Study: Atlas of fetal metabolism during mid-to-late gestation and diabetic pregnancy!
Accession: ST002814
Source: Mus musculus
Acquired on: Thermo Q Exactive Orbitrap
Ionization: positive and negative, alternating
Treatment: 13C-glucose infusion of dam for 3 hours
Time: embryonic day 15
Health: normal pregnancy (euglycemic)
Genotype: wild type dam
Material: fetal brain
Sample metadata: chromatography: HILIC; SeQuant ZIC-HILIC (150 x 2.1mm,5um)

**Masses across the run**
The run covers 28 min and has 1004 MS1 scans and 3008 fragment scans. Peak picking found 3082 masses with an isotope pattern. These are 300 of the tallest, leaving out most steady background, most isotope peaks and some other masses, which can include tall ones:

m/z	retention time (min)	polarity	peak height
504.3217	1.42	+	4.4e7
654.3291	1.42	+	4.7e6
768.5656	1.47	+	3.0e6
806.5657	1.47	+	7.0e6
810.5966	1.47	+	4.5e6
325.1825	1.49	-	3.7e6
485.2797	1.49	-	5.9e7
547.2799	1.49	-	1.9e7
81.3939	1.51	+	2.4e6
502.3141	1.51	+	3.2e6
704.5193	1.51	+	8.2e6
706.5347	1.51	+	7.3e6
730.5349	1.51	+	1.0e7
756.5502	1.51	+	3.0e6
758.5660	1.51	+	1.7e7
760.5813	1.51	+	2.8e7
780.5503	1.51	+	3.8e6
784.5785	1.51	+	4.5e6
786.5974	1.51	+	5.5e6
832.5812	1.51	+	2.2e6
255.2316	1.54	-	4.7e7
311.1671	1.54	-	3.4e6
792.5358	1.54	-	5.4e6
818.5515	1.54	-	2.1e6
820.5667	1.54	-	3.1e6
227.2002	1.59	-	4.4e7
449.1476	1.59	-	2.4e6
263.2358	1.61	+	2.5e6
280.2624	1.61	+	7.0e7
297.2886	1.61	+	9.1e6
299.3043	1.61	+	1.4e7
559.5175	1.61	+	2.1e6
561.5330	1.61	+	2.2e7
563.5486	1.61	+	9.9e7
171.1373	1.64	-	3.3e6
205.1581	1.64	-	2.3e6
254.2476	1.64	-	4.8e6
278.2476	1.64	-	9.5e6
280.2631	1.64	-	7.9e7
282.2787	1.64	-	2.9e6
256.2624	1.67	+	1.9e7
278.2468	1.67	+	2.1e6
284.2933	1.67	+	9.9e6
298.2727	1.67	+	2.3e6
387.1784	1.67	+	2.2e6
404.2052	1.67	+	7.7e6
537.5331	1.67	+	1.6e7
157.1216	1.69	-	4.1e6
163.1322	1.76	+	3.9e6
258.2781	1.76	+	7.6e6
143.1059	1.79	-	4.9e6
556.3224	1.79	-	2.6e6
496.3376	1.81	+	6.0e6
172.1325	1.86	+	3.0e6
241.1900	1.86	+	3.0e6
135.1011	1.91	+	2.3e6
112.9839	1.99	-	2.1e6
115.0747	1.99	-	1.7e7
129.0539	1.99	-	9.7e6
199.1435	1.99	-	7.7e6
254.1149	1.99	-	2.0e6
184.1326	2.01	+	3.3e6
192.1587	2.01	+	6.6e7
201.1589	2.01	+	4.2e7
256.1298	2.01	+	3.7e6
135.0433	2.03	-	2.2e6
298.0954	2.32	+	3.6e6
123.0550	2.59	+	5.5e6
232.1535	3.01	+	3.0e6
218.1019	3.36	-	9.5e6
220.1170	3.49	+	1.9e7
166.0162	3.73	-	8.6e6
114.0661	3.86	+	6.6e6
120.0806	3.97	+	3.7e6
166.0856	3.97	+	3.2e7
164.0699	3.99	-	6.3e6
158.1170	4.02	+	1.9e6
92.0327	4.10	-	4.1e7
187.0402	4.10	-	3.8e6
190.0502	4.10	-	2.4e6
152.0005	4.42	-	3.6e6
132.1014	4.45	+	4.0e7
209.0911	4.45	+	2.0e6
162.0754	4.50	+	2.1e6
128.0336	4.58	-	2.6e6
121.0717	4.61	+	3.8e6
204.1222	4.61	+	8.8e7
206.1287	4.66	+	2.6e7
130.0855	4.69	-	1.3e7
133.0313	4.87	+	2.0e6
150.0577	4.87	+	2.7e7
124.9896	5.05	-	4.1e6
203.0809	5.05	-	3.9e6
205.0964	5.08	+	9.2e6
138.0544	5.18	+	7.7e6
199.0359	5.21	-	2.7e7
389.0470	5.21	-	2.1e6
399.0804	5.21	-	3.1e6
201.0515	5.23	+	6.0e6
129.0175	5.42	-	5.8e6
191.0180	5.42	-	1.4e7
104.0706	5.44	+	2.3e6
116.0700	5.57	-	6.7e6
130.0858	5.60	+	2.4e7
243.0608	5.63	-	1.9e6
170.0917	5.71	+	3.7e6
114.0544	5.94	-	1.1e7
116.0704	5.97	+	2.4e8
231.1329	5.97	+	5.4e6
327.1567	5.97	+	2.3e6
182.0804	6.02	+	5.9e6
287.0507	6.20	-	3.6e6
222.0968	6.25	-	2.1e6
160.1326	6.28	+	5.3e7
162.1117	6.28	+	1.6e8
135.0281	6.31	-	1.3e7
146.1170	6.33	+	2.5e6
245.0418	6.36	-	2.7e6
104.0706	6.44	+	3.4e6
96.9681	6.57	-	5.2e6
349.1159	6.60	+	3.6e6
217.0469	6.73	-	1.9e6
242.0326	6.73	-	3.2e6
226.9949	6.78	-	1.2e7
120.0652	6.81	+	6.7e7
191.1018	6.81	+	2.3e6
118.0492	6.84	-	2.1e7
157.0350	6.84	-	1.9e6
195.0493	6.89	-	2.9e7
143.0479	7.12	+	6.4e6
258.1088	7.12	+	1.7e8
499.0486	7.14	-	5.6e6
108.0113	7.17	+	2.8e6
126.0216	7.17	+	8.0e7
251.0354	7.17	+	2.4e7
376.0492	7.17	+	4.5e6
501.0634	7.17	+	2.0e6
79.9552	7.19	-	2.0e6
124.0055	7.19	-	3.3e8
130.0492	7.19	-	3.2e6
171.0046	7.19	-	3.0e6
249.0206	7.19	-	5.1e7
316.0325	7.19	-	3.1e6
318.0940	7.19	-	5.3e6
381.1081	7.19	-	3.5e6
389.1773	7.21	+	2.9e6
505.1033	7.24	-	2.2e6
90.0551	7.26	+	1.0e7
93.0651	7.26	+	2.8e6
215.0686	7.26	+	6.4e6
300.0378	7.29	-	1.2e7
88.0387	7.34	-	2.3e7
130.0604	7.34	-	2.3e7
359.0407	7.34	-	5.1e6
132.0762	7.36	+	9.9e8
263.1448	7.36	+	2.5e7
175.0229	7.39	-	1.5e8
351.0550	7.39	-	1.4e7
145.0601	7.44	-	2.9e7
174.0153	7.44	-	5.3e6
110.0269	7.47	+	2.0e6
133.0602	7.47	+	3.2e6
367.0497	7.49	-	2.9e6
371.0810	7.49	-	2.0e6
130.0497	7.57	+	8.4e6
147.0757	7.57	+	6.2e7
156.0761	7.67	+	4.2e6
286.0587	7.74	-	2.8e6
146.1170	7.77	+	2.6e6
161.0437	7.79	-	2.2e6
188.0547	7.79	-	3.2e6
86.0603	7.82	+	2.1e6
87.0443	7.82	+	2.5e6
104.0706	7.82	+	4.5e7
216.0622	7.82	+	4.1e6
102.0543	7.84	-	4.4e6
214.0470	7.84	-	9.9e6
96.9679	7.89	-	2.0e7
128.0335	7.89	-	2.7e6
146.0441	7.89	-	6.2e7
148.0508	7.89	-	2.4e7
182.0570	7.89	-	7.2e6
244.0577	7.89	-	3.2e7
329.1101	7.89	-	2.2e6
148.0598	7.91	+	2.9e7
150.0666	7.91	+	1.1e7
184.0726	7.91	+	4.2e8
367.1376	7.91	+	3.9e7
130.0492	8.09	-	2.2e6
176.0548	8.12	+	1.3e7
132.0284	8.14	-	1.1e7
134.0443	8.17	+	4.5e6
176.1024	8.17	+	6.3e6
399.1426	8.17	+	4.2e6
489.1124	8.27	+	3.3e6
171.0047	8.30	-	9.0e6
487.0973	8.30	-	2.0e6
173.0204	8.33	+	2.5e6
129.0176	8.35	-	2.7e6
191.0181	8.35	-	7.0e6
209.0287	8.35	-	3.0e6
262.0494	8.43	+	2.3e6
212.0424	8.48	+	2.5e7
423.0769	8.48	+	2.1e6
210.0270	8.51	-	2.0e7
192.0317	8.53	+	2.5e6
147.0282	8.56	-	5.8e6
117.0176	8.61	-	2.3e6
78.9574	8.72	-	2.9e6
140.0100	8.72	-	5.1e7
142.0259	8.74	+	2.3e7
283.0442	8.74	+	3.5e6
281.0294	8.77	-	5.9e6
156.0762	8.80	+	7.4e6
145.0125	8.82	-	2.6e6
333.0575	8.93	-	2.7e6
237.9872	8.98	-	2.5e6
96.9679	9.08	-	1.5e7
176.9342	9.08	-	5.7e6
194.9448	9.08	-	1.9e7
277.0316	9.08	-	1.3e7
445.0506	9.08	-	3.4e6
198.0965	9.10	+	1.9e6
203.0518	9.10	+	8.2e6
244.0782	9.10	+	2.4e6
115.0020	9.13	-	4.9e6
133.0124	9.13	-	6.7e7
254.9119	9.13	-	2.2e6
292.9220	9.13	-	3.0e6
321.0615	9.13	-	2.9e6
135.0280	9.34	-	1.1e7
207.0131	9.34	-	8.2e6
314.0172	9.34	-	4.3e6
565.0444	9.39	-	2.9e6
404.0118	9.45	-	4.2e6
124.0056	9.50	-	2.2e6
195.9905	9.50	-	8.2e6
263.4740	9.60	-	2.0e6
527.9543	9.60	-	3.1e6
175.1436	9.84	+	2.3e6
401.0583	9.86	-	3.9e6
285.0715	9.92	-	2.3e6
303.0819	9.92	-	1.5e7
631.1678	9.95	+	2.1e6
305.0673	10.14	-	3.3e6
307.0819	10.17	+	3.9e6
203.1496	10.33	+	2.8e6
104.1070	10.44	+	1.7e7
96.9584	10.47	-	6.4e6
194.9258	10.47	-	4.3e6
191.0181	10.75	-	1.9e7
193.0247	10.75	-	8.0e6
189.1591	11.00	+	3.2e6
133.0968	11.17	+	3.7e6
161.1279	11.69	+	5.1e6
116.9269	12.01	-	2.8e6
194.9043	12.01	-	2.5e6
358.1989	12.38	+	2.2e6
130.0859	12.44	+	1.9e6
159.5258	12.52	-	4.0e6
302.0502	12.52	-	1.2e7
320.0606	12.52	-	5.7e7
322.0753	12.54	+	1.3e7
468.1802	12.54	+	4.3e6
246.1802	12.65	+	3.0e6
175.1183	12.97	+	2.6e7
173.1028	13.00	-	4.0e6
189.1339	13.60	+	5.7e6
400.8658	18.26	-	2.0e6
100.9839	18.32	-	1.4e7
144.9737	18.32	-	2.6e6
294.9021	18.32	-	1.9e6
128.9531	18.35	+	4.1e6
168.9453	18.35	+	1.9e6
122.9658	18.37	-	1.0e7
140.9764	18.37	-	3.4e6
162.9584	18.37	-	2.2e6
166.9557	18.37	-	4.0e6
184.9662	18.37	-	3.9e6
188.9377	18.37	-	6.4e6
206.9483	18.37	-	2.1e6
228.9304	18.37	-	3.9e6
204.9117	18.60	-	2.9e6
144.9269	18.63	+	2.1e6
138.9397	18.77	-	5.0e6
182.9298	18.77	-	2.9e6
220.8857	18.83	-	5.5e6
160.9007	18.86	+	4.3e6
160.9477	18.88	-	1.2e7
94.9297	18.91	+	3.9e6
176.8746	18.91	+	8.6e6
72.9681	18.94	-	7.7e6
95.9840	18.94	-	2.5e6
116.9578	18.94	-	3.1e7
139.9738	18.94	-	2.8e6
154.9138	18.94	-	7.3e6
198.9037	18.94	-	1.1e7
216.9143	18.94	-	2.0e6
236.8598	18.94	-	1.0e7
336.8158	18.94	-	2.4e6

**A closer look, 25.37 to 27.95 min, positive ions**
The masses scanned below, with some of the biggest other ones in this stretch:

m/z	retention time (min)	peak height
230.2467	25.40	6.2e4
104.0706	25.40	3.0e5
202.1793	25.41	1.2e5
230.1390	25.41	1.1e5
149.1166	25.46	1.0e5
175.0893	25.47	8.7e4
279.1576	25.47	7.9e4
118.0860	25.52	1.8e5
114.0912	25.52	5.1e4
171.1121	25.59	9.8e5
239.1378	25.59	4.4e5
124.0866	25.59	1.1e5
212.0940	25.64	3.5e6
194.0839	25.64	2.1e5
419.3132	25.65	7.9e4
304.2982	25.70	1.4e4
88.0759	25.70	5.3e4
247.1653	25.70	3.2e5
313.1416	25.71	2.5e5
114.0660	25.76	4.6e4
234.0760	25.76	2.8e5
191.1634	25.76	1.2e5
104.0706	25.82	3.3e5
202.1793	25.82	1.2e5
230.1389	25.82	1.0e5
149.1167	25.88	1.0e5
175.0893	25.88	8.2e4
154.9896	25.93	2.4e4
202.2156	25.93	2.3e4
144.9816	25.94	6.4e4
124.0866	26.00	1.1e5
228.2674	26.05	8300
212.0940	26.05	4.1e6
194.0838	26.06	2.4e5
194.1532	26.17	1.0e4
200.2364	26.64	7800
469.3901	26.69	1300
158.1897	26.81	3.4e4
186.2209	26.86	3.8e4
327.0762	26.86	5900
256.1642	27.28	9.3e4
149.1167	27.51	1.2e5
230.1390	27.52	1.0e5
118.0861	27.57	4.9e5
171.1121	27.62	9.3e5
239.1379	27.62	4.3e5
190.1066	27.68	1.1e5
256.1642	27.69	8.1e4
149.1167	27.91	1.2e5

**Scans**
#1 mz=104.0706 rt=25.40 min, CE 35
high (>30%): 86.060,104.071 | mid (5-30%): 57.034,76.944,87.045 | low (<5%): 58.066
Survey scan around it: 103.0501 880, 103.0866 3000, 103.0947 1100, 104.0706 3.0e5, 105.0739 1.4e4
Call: Tentatively 3-aminoisobutanoic acid, CC(CN)C(=O)O (C4H9NO2, [M+H]+).
Peak formulas, by exact mass:
57.034 C3H5O+
58.066 C3H8N+
86.060 C4H8NO+
87.045 C4H7O2+
104.071 C4H10NO2+ precursor
Candidates for C4H9NO2 [M+H]+, with the chance of each:
3-aminoisobutanoic acid, CC(CN)C(=O)O, p=0.62
other, p=0.38

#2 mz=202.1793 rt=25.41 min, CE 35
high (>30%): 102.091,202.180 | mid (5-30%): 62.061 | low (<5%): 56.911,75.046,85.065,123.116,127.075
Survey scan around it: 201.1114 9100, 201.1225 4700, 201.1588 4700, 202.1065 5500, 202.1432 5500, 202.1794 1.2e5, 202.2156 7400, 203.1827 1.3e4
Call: Likely 4-Hydroxy-1-(2-hydroxyethyl)-2,2,6,6-tetramethylpiperidine, CC1(C)CC(O)CC(C)(C)N1CCO (C11H23NO2, [M+H]+).
Peak formulas, by exact mass:
62.061 C2H8NO+
85.065 C5H9O+
102.091 C5H12NO+
123.116 C9H15+
202.180 C11H24NO2+ precursor
Candidates for C11H23NO2 [M+H]+, with the chance of each:
4-Hydroxy-1-(2-hydroxyethyl)-2,2,6,6-tetramethylpiperidine, CC1(C)CC(O)CC(C)(C)N1CCO, p=0.77
1-(2-hydroxyethyl)-2,2,5,6-tetramethylpiperidin-4-ol, CC1C(O)CC(C)(C)N(CCO)C1C, p=0.04
1-(2-hydroxyethyl)-2,2,5,5-tetramethylpiperidin-4-ol, CC1(C)CN(CCO)C(C)(C)CC1O, p=0.04
other, p=0.15

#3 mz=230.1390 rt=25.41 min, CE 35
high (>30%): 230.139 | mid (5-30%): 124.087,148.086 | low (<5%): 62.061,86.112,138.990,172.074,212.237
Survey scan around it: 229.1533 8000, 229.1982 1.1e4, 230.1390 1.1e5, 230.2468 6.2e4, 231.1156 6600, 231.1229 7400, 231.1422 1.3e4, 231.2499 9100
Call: The ion is C12H16N5+. This scan alone may not settle the call.
Peak formulas, by exact mass:
124.087 C6H10N3+
148.086 C8H10N3+
172.074 C9H8N4+•
230.139 C12H16N5+ precursor

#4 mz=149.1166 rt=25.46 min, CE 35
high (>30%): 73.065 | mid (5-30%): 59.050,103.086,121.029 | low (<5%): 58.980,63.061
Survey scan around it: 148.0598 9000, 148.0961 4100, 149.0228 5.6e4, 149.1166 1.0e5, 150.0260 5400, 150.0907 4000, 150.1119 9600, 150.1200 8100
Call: C7H17O3+; most likely C7H16O3 as [M+H]+. No structure assigned.
Peak formulas, by exact mass:
59.050 C3H7O+
73.065 C4H9O+
Candidates for C7H16O3 [M+H]+, with the chance of each:
1-(1-methoxypropan-2-yloxy)propan-2-ol, COCC(C)OCC(C)O, p=0.21
2-(2-methoxypropoxy)propan-1-ol, COC(C)COC(C)CO, p=0.03
other, p=0.76

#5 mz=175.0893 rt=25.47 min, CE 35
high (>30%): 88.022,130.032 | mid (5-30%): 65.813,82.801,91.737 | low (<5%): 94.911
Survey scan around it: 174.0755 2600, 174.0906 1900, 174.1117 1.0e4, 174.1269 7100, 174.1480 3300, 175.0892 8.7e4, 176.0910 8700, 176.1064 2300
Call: Best ion formula, uncertain: C7H15N2OS+.
Peak formulas, by exact mass:
88.022 C3H6NS+
130.032 C5H8NOS+
Candidates for C7H14N2OS [M+H]+, with the chance of each:
N,N-dimethylmorpholine-4-carbothioamide, CN(C)C(=S)N1CCOCC1, p=0.33
other, p=0.67

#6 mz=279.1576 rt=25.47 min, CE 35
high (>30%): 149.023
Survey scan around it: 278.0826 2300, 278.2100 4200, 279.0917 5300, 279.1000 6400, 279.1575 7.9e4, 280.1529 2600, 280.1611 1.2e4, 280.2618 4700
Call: Tentatively MEHP, CCCCC(CC)COC(=O)c1ccccc1C(=O)O (C16H22O4, [M+H]+).
Peak formulas, by exact mass:
149.023 C8H5O3+
Candidates for C16H22O4 [M+H]+, with the chance of each:
MEHP, CCCCC(CC)COC(=O)c1ccccc1C(=O)O, p=0.65
Octyl hydrogen phthalate, CCCCCCCCOC(=O)c1ccccc1C(=O)O, p=0.04
other, p=0.31

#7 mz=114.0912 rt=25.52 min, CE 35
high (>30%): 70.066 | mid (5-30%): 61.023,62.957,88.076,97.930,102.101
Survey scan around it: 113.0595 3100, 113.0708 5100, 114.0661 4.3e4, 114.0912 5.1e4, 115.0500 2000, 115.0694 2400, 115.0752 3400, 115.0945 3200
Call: C6H12NO+; most likely C6H11NO as [M+H]+. No structure assigned.
Peak formulas, by exact mass:
70.066 C4H8N+
88.076 C4H10NO+
Candidates for C6H11NO [M+H]+, with the chance of each:
2,4,5-trimethyl-2,5-dihydro-1,3-oxazole, CC1=NC(C)OC1C, p=0.15
other, p=0.85

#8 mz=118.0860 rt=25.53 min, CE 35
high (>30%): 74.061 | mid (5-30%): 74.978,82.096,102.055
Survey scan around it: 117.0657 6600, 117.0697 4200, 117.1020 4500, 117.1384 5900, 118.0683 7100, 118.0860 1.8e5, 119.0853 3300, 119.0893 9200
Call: The ion is C5H12NO2+.
Peak formulas, by exact mass:
74.061 C3H8NO+
102.055 C4H8NO2+

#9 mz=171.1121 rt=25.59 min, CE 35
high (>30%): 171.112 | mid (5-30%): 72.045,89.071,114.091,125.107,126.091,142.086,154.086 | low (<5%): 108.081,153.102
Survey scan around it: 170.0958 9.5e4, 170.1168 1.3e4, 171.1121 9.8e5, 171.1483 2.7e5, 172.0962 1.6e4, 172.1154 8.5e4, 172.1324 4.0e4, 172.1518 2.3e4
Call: The ion is C8H15N2O2+.
Peak formulas, by exact mass:
72.045 C3H6NO+
89.071 C3H9N2O+
108.081 C7H10N+
114.091 C6H12NO+
125.107 C7H13N2+
126.091 C7H12NO+
142.086 C7H12NO2+
153.102 C8H13N2O+
154.086 C8H12NO2+
171.112 C8H15N2O2+ precursor
Candidates for C8H14N2O2 [M+H]+, with the chance of each:
1,5-diazecane-2,6-dione, O=C1CCCCNC(=O)CCN1, p=0.10
other, p=0.90

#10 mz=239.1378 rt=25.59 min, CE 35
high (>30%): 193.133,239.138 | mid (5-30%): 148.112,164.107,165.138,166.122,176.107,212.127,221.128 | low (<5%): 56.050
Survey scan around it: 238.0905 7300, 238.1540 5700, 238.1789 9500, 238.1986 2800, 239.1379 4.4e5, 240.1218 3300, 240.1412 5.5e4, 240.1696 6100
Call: The ion is C12H19N2O3+.
Peak formulas, by exact mass:
56.050 C3H6N+
148.112 C10H14N+
164.107 C10H14NO+
165.138 C10H17N2+
166.122 C10H16NO+
176.107 C11H14NO+
193.133 C11H17N2O+
212.127 C11H18NO3+
221.128 C12H17N2O2+
239.138 C12H19N2O3+ precursor
Candidates for C12H18N2O3 [M+H]+, with the chance of each:
O=C(O)C1C2CNCC(C2)C2CCCC(=O)N21, p=0.04
2-amino-6-(2-formyl-5-methylpyrrol-1-yl)hexanoic acid, Cc1ccc(C=O)n1CCCCC(N)C(=O)O (in silico), p=0.04
O=C(O)C1CC2(CN1)CC1(CCCC1)NC2=O, p=0.03
other, p=0.89

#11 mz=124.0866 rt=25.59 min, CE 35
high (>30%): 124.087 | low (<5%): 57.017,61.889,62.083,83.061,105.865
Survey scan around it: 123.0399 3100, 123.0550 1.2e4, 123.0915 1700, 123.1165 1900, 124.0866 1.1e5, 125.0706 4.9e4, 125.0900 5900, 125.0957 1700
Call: Best ion formula, uncertain: C6H10N3+.

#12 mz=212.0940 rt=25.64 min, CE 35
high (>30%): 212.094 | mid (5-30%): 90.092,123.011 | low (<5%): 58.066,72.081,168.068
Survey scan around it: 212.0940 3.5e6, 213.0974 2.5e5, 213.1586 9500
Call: The ion is C7H18NO4S+. Likely class: Organic sulfonic acids and derivatives.
Peak formulas, by exact mass:
58.066 C3H8N+
72.081 C4H10N+
90.092 C4H12NO+
123.011 C3H7O3S+
168.068 C5H14NO3S+
212.094 C7H18NO4S+ precursor

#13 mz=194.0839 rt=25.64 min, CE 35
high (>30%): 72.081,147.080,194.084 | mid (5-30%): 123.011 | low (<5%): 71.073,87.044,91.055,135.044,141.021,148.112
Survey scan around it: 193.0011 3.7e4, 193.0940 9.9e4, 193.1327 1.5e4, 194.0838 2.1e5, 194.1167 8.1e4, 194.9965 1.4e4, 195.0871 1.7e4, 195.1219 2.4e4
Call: C7H16NO3S+; most likely C7H17NO4S as [M+H-H2O]+. No structure assigned. This scan alone may not settle the call.
Peak formulas, by exact mass:
72.081 C4H10N+
87.044 C4H7O2+
91.055 C7H7+
123.011 C3H7O3S+
194.084 C7H16NO3S+ precursor
Candidates for C7H17NO4S [M+H-H2O]+, with the chance of each:
3-[2-hydroxypropyl(methyl)amino]propane-1-sulfonic acid, CC(O)CN(C)CCCS(=O)(=O)O, p=0.32
other, p=0.68

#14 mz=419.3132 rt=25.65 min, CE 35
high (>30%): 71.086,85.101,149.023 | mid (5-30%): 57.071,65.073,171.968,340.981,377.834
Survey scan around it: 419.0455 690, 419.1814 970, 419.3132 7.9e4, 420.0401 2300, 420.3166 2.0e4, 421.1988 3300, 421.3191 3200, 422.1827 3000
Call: C26H43O4+; most likely C26H42O4 as [M+H]+. No structure assigned.
Peak formulas, by exact mass:
57.071 C4H9+
71.086 C5H11+
85.101 C6H13+
149.023 C8H5O3+

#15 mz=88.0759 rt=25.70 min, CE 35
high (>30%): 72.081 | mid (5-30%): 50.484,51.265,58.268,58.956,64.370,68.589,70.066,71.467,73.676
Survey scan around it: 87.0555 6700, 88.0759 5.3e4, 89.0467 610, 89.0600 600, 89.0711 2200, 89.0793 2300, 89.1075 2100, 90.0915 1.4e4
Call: The ion is C4H10NO+. This scan alone may not settle the call.

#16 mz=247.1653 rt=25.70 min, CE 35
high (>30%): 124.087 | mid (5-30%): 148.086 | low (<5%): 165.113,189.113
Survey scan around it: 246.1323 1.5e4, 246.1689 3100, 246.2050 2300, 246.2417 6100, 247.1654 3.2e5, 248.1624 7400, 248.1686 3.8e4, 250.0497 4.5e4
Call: Best ion formula, uncertain: C12H19N6+.
Peak formulas, by exact mass:
124.087 C6H10N3+
148.086 C8H10N3+
165.113 C8H13N4+

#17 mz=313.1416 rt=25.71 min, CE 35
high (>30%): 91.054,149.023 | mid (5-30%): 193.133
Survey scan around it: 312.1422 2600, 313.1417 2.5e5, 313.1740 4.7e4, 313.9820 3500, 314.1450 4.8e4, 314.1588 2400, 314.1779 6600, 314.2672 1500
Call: Likely Benzyl butyl phthalate, CCCCOC(=O)c1ccccc1C(=O)OCc1ccccc1 or a close isomer (C19H20O4, [M+H]+).
Peak formulas, by exact mass:
91.054 C7H7+
149.023 C8H5O3+

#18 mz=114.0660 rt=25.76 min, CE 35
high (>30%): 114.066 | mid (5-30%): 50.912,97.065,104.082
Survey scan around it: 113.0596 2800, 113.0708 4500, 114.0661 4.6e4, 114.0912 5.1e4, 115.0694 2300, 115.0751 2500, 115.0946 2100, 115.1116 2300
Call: Best ion formula, uncertain: C4H8N3O+. This scan alone may not settle the call. The spectrum may be mixed.

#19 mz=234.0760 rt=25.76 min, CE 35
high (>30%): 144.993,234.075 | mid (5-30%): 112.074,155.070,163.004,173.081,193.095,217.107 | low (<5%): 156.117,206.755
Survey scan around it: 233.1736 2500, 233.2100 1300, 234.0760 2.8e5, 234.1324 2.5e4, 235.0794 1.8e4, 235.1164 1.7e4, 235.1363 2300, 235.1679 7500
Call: Tentatively C[N+](C)(CCO)CCCS(=O)(=O)[O-] (C7H17NO4S, [M+Na]+). Likely class: Organic sulfonic acids and derivatives.
Peak formulas, by exact mass:
112.074 C4H11NNaO+
144.993 C3H6NaO3S+
163.004 C3H8NaO4S+
234.075 C7H17NNaO4S+ precursor
Candidates for C7H17NO4S [M+Na]+, with the chance of each:
C[N+](C)(CCO)CCCS(=O)(=O)[O-], p=0.58
other, p=0.42

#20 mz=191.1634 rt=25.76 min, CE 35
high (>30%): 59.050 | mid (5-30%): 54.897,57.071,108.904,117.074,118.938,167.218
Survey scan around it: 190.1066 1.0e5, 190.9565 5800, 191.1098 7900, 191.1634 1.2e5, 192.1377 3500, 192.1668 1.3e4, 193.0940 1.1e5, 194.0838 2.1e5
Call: C10H23O3+; most likely C10H22O3 as [M+H]+. No structure assigned.
Peak formulas, by exact mass:
57.071 C4H9+
59.050 C3H7O+
Candidates for C10H22O3 [M+H]+, with the chance of each:
1-(1-butoxypropan-2-yloxy)propan-2-ol, CCCCOCC(C)OCC(C)O, p=0.19
2-(2-butoxypropoxy)propan-1-ol, CCCCOC(C)COC(C)CO, p=0.03
other, p=0.78

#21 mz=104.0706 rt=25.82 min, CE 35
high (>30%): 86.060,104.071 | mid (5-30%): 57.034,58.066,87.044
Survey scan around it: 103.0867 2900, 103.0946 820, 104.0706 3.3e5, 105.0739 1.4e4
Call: Tentatively 3-aminoisobutanoic acid, CC(CN)C(=O)O (C4H9NO2, [M+H]+).
Peak formulas, by exact mass:
57.034 C3H5O+
58.066 C3H8N+
86.060 C4H8NO+
87.044 C4H7O2+
104.071 C4H10NO2+ precursor
Candidates for C4H9NO2 [M+H]+, with the chance of each:
3-aminoisobutanoic acid, CC(CN)C(=O)O, p=0.62
other, p=0.38

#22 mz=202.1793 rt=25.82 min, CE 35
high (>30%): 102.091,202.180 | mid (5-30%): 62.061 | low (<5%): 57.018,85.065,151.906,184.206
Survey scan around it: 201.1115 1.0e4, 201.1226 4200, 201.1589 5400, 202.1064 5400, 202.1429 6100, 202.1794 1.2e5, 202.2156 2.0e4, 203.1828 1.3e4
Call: Likely 4-Hydroxy-1-(2-hydroxyethyl)-2,2,6,6-tetramethylpiperidine, CC1(C)CC(O)CC(C)(C)N1CCO (C11H23NO2, [M+H]+).
Peak formulas, by exact mass:
62.061 C2H8NO+
85.065 C5H9O+
102.091 C5H12NO+
202.180 C11H24NO2+ precursor
Candidates for C11H23NO2 [M+H]+, with the chance of each:
4-Hydroxy-1-(2-hydroxyethyl)-2,2,6,6-tetramethylpiperidine, CC1(C)CC(O)CC(C)(C)N1CCO, p=0.77
1-(2-hydroxyethyl)-2,2,5,6-tetramethylpiperidin-4-ol, CC1C(O)CC(C)(C)N(CCO)C1C, p=0.04
1-(2-hydroxyethyl)-2,2,5,5-tetramethylpiperidin-4-ol, CC1(C)CN(CCO)C(C)(C)CC1O, p=0.04
other, p=0.15

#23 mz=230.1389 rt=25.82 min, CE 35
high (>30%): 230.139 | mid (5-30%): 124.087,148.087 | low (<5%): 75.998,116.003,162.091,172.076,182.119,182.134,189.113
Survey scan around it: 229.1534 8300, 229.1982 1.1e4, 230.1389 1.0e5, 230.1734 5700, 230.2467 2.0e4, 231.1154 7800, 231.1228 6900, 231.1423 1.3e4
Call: The ion is C12H16N5+. This scan alone may not settle the call.
Peak formulas, by exact mass:
124.087 C6H10N3+
148.087 C8H10N3+
162.091 C8H10N4+•
189.113 C10H13N4+
230.139 C12H16N5+ precursor

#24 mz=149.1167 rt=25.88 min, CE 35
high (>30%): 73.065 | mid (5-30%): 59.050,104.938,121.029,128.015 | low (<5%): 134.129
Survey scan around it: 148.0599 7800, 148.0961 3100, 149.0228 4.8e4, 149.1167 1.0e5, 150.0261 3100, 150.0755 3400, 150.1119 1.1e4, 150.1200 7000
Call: C7H17O3+; most likely C7H16O3 as [M+H]+. No structure assigned.
Peak formulas, by exact mass:
59.050 C3H7O+
73.065 C4H9O+
Candidates for C7H16O3 [M+H]+, with the chance of each:
1-(1-methoxypropan-2-yloxy)propan-2-ol, COCC(C)OCC(C)O, p=0.21
2-(2-methoxypropoxy)propan-1-ol, COC(C)COC(C)CO, p=0.03
other, p=0.76

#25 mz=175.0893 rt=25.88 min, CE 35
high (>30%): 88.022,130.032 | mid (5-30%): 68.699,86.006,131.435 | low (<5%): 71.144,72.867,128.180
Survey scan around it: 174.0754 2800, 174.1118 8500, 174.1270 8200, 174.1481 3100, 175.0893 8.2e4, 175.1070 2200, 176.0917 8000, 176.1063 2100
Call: Tentatively N,N-dimethylmorpholine-4-carbothioamide, CN(C)C(=S)N1CCOCC1 (C7H14N2OS, [M+H]+).
Peak formulas, by exact mass:
86.006 C3H4NS+
88.022 C3H6NS+
130.032 C5H8NOS+
Candidates for C7H14N2OS [M+H]+, with the chance of each:
N,N-dimethylmorpholine-4-carbothioamide, CN(C)C(=S)N1CCOCC1, p=0.59
other, p=0.41

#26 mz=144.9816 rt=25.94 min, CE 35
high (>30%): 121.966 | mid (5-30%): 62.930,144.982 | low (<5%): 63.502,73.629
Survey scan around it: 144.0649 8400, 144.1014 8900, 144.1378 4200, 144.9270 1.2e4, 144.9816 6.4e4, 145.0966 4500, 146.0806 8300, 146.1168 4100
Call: Likely inorganic or metal-containing ion. This scan alone may not settle the call.

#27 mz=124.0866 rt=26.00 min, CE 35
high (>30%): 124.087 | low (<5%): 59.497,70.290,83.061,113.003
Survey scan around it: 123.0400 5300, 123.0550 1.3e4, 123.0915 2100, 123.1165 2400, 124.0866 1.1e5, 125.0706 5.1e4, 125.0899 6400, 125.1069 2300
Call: The ion is C6H10N3+. This scan alone may not settle the call.

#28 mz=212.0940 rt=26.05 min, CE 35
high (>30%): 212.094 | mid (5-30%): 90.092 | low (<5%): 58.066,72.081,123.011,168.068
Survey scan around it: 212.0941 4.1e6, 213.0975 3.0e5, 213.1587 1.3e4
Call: The ion is C7H18NO4S+.
Peak formulas, by exact mass:
58.066 C3H8N+
72.081 C4H10N+
90.092 C4H12NO+
123.011 C3H7O3S+
168.068 C5H14NO3S+
212.094 C7H18NO4S+ precursor

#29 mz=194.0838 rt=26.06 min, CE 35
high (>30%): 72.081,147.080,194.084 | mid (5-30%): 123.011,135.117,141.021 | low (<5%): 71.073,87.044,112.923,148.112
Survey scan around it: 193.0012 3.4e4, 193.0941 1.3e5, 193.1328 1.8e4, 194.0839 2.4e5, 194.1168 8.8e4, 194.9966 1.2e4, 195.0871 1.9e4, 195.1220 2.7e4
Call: C7H16NO3S+; most likely C7H17NO4S as [M+H-H2O]+. No structure assigned. This scan alone may not settle the call.
Peak formulas, by exact mass:
72.081 C4H10N+
87.044 C4H7O2+
123.011 C3H7O3S+
194.084 C7H16NO3S+ precursor
Candidates for C7H17NO4S [M+H-H2O]+, with the chance of each:
3-[2-hydroxypropyl(methyl)amino]propane-1-sulfonic acid, CC(O)CN(C)CCCS(=O)(=O)O, p=0.32
other, p=0.68

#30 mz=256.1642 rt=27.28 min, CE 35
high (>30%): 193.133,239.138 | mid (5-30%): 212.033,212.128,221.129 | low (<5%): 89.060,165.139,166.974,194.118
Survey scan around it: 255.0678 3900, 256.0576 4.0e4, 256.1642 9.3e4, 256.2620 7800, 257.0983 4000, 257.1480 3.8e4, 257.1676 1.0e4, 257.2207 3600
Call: C12H22N3O3+; most likely C12H18N2O3 as [M+NH4]+. No structure assigned.
Peak formulas, by exact mass:
193.133 C11H17N2O+
212.128 C11H18NO3+
221.129 C12H17N2O2+
239.138 C12H19N2O3+

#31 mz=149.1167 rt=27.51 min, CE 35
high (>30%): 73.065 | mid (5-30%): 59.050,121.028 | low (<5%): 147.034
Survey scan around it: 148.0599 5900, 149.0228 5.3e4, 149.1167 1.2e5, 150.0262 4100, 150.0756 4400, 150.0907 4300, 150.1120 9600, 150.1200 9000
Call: C7H17O3+; most likely C7H16O3 as [M+H]+. No structure assigned.
Peak formulas, by exact mass:
59.050 C3H7O+
73.065 C4H9O+
Candidates for C7H16O3 [M+H]+, with the chance of each:
1-(1-methoxypropan-2-yloxy)propan-2-ol, COCC(C)OCC(C)O, p=0.21
2-(2-methoxypropoxy)propan-1-ol, COC(C)COC(C)CO, p=0.03
other, p=0.76

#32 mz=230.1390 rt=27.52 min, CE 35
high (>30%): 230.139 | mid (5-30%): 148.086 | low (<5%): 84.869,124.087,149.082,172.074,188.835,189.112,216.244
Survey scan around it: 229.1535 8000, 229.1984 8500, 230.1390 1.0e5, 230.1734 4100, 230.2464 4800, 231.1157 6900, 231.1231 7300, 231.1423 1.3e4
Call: The ion is C12H16N5+.
Peak formulas, by exact mass:
124.087 C6H10N3+
148.086 C8H10N3+
149.082 C7H9N4+
172.074 C9H8N4+•
189.112 C10H13N4+
230.139 C12H16N5+ precursor

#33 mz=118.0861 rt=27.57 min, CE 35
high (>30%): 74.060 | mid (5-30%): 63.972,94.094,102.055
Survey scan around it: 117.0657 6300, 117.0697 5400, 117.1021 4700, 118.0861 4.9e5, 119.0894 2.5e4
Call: The ion is C5H12NO2+.
Peak formulas, by exact mass:
74.060 C3H8NO+
102.055 C4H8NO2+

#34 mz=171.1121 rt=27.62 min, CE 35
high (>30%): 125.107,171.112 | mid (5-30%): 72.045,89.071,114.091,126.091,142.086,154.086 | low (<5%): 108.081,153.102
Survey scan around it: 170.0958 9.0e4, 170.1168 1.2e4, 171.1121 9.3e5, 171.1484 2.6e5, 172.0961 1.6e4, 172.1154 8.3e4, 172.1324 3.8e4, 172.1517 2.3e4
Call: The ion is C8H15N2O2+.
Peak formulas, by exact mass:
72.045 C3H6NO+
89.071 C3H9N2O+
108.081 C7H10N+
114.091 C6H12NO+
125.107 C7H13N2+
126.091 C7H12NO+
142.086 C7H12NO2+
153.102 C8H13N2O+
154.086 C8H12NO2+
171.112 C8H15N2O2+ precursor
Candidates for C8H14N2O2 [M+H]+, with the chance of each:
1,5-diazecane-2,6-dione, O=C1CCCCNC(=O)CCN1, p=0.10
other, p=0.90

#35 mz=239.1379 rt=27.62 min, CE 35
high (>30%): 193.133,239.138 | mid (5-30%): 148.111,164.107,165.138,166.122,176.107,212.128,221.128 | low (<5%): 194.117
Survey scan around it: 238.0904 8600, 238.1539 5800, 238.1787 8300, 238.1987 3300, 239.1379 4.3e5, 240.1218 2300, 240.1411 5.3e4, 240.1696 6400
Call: The ion is C12H19N2O3+.
Peak formulas, by exact mass:
148.111 C10H14N+
164.107 C10H14NO+
165.138 C10H17N2+
166.122 C10H16NO+
176.107 C11H14NO+
193.133 C11H17N2O+
194.117 C11H16NO2+
212.128 C11H18NO3+
221.128 C12H17N2O2+
239.138 C12H19N2O3+ precursor

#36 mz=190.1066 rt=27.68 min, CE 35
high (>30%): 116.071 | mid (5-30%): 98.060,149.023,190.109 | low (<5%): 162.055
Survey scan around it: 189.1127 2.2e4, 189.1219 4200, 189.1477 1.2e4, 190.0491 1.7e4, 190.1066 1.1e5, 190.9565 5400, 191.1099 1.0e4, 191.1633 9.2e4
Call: The ion is C8H16NO4+.
Peak formulas, by exact mass:
98.060 C5H8NO+
116.071 C5H10NO2+
190.109 C8H16NO4+ precursor

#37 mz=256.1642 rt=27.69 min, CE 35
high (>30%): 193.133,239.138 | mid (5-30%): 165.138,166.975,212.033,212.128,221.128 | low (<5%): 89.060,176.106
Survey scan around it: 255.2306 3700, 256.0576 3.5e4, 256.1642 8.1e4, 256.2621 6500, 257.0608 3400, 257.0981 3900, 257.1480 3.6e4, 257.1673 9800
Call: C12H22N3O3+; most likely C12H18N2O3 as [M+NH4]+. No structure assigned.
Peak formulas, by exact mass:
165.138 C10H17N2+
193.133 C11H17N2O+
212.128 C11H18NO3+
221.128 C12H17N2O2+
239.138 C12H19N2O3+

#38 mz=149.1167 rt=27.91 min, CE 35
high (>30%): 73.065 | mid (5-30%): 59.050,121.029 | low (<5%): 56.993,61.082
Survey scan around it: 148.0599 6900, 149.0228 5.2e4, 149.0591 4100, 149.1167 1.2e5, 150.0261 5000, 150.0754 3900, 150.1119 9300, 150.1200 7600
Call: C7H17O3+; most likely C7H16O3 as [M+H]+. No structure assigned.
Peak formulas, by exact mass:
59.050 C3H7O+
73.065 C4H9O+
Candidates for C7H16O3 [M+H]+, with the chance of each:
1-(1-methoxypropan-2-yloxy)propan-2-ol, COCC(C)OCC(C)O, p=0.21
2-(2-methoxypropoxy)propan-1-ol, COC(C)COC(C)CO, p=0.03
other, p=0.76

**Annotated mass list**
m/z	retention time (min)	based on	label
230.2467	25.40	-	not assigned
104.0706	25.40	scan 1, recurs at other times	tentatively 3-aminoisobutanoic acid, C4H9NO2 [M+H]+ (perhaps background, or a peak's tail)
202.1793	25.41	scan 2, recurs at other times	likely 4-Hydroxy-1-(2-hydroxyethyl)-2,2,6,6-tetramethylpiperidine, C11H23NO2 [M+H]+, usually a lab contaminant (perhaps background, or a peak's tail)
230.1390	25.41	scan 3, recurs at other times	probably C12H16N5+ (perhaps background, or a peak's tail)
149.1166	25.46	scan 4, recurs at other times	probably C7H16O3 [M+H]+ (perhaps background, or a peak's tail)
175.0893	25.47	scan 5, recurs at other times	tentatively C7H15N2OS+ (perhaps background, or a peak's tail)
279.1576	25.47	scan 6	tentatively MEHP, C16H22O4 [M+H]+, usually a lab contaminant
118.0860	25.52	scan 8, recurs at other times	C5H12NO2+ (perhaps background, or a peak's tail)
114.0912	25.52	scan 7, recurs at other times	probably C6H11NO [M+H]+ (perhaps background, or a peak's tail)
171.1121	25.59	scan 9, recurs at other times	C8H15N2O2+ (perhaps background, or a peak's tail)
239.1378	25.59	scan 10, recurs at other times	C12H19N2O3+ (perhaps background, or a peak's tail)
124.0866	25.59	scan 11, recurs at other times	tentatively C6H10N3+ (perhaps background, or a peak's tail)
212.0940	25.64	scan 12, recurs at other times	C7H18NO4S+ (perhaps background, or a peak's tail)
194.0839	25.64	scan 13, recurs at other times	probably C7H17NO4S [M+H-H2O]+ (perhaps background, or a peak's tail)
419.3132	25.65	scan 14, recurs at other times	probably C26H42O4 [M+H]+ (perhaps background, or a peak's tail)
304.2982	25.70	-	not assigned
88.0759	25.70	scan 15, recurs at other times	probably C4H10NO+ (perhaps background, or a peak's tail)
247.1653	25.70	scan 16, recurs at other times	tentatively C12H19N6+ (perhaps background, or a peak's tail)
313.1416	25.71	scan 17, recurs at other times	likely Benzyl butyl phthalate or an isomer, C19H20O4 [M+H]+, usually a lab contaminant (perhaps background, or a peak's tail)
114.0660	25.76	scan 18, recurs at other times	tentatively C4H8N3O+ (the spectrum may be mixed) (perhaps background, or a peak's tail)
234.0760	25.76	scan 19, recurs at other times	tentatively C[N+](C)(CCO)CCCS(=O)(=O)[O-], C7H17NO4S [M+Na]+, usually a lab contaminant (perhaps background, or a peak's tail)
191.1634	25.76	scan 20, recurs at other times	probably C10H22O3 [M+H]+ (perhaps background, or a peak's tail)
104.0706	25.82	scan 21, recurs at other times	tentatively 3-aminoisobutanoic acid, C4H9NO2 [M+H]+ (perhaps background, or a peak's tail)
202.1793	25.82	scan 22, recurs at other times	likely 4-Hydroxy-1-(2-hydroxyethyl)-2,2,6,6-tetramethylpiperidine, C11H23NO2 [M+H]+, usually a lab contaminant (perhaps background, or a peak's tail)
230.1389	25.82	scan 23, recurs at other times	probably C12H16N5+ (perhaps background, or a peak's tail)
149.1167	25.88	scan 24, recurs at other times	probably C7H16O3 [M+H]+ (perhaps background, or a peak's tail)
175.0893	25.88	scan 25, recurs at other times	tentatively N,N-dimethylmorpholine-4-carbothioamide, C7H14N2OS [M+H]+ (perhaps background, or a peak's tail)
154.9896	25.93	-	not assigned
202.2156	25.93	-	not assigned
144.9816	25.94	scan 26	probably an inorganic or metal-containing ion
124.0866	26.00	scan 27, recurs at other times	probably C6H10N3+ (perhaps background, or a peak's tail)
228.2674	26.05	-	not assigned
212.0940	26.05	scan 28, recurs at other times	C7H18NO4S+ (perhaps background, or a peak's tail)
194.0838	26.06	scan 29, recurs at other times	probably C7H17NO4S [M+H-H2O]+ (perhaps background, or a peak's tail)
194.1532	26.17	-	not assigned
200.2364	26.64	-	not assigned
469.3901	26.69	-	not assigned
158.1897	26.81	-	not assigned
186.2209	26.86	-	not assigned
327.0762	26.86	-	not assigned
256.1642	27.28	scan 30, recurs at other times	probably C12H18N2O3 [M+NH4]+ (perhaps background, or a peak's tail)
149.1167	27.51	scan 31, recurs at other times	probably C7H16O3 [M+H]+ (perhaps background, or a peak's tail)
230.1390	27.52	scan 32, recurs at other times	C12H16N5+ (perhaps background, or a peak's tail)
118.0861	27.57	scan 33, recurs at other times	C5H12NO2+ (perhaps background, or a peak's tail)
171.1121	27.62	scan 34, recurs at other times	C8H15N2O2+ (perhaps background, or a peak's tail)
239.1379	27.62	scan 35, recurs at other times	C12H19N2O3+ (perhaps background, or a peak's tail)
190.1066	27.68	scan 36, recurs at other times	C8H16NO4+ (perhaps background, or a peak's tail)
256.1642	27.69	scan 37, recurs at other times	probably C12H18N2O3 [M+NH4]+ (perhaps background, or a peak's tail)
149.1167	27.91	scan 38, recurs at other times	probably C7H16O3 [M+H]+ (perhaps background, or a peak's tail)